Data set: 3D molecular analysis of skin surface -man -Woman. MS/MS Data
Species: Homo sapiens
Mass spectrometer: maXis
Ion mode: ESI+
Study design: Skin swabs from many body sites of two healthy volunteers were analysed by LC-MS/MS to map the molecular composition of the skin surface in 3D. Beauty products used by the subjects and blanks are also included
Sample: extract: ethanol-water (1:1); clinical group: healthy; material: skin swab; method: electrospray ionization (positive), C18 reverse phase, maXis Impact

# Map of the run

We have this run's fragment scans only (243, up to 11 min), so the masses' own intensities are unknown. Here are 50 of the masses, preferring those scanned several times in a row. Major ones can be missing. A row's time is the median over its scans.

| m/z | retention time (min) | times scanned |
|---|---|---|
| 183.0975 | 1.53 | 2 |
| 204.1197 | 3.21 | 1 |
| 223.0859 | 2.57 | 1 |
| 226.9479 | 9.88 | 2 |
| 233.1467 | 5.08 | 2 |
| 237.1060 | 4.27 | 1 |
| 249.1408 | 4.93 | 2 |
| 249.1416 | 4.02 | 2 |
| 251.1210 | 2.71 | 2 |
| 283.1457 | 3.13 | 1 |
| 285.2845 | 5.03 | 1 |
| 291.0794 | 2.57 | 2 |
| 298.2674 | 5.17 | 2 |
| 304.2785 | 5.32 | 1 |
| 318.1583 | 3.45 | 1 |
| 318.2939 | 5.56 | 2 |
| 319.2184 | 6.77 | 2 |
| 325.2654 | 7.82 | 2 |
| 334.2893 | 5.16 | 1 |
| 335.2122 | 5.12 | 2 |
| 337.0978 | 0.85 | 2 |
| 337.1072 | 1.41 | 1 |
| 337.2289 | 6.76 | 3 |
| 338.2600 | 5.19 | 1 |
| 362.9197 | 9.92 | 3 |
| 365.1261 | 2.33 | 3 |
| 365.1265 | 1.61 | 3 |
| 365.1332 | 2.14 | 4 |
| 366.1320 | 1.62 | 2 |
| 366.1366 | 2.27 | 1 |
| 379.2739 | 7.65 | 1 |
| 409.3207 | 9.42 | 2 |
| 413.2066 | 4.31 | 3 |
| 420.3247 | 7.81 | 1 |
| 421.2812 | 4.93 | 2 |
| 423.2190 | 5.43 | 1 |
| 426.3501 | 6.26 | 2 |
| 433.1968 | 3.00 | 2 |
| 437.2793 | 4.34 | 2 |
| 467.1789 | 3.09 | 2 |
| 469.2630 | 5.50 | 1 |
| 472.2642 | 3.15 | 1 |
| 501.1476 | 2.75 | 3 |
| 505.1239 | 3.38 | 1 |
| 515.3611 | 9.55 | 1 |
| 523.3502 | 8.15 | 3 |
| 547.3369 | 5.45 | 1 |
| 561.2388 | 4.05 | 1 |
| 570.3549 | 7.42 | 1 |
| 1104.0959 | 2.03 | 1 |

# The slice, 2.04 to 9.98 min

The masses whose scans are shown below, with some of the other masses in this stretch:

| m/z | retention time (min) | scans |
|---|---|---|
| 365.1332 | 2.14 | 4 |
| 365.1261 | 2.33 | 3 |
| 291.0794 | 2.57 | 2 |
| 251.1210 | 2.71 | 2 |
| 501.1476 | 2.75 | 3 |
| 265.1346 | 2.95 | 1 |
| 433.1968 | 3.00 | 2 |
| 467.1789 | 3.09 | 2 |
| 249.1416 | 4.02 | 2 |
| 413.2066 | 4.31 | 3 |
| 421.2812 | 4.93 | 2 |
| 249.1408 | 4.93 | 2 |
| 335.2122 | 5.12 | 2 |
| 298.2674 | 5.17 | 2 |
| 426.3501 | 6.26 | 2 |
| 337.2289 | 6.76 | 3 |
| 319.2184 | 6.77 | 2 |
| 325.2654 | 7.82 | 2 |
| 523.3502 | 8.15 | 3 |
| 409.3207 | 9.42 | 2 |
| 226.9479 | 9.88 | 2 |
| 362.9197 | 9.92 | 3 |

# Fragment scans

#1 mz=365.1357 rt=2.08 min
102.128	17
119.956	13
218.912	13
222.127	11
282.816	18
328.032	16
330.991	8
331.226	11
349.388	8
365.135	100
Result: Tentative composition C20H22NaO5+. This ion alone may not settle the call.

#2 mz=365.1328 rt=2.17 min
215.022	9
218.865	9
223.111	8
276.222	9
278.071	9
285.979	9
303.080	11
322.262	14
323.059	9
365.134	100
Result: Tentative composition C20H22NaO5+. This ion alone may not settle the call.

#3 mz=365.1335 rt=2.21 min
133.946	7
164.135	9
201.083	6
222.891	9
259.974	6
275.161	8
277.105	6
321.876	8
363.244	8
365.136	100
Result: Tentative composition C20H22NaO5+. This ion alone may not settle the call.

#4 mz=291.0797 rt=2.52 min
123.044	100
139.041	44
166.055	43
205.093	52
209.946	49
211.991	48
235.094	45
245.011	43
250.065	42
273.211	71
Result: Tentative composition C14H15N2O3S+.

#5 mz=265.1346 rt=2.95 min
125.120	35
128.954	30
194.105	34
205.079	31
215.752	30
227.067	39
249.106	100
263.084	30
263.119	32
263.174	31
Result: Tentative composition C17H17N2O+. Some main peaks are unassigned, so the spectrum may be mixed.

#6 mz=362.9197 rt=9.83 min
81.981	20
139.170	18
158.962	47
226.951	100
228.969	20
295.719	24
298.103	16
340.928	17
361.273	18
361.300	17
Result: Reads as inorganic or metal-containing ion.

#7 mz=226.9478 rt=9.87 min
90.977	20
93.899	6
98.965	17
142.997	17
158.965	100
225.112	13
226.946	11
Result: Reads as inorganic or metal-containing ion.

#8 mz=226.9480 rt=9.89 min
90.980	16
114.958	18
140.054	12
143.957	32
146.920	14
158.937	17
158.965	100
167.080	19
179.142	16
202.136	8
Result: Reads as inorganic or metal-containing ion.

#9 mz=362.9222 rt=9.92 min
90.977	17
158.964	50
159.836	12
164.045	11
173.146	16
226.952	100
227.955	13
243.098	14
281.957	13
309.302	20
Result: Reads as inorganic or metal-containing ion. A better scan would help confirm this.

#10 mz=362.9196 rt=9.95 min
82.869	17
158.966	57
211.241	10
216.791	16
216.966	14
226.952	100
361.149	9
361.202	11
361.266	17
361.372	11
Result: Reads as inorganic or metal-containing ion.

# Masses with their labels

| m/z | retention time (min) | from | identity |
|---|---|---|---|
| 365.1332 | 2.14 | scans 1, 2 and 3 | tentatively C20H22NaO5+ |
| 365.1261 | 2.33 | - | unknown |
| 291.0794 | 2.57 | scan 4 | tentatively C14H15N2O3S+ |
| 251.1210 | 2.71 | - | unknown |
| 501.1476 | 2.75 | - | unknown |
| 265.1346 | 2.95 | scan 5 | tentatively C17H17N2O+ (the spectrum may be mixed) |
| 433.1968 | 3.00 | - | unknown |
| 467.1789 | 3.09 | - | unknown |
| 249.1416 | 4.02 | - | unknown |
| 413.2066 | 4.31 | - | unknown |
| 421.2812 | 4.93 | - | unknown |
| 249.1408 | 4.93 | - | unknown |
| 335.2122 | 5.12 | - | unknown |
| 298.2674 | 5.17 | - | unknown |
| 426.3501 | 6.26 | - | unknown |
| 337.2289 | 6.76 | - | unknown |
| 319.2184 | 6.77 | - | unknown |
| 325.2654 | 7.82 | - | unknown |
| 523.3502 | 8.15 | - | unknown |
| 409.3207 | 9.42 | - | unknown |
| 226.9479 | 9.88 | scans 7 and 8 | probably an inorganic or metal-containing ion |
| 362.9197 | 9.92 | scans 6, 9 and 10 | probably an inorganic or metal-containing ion |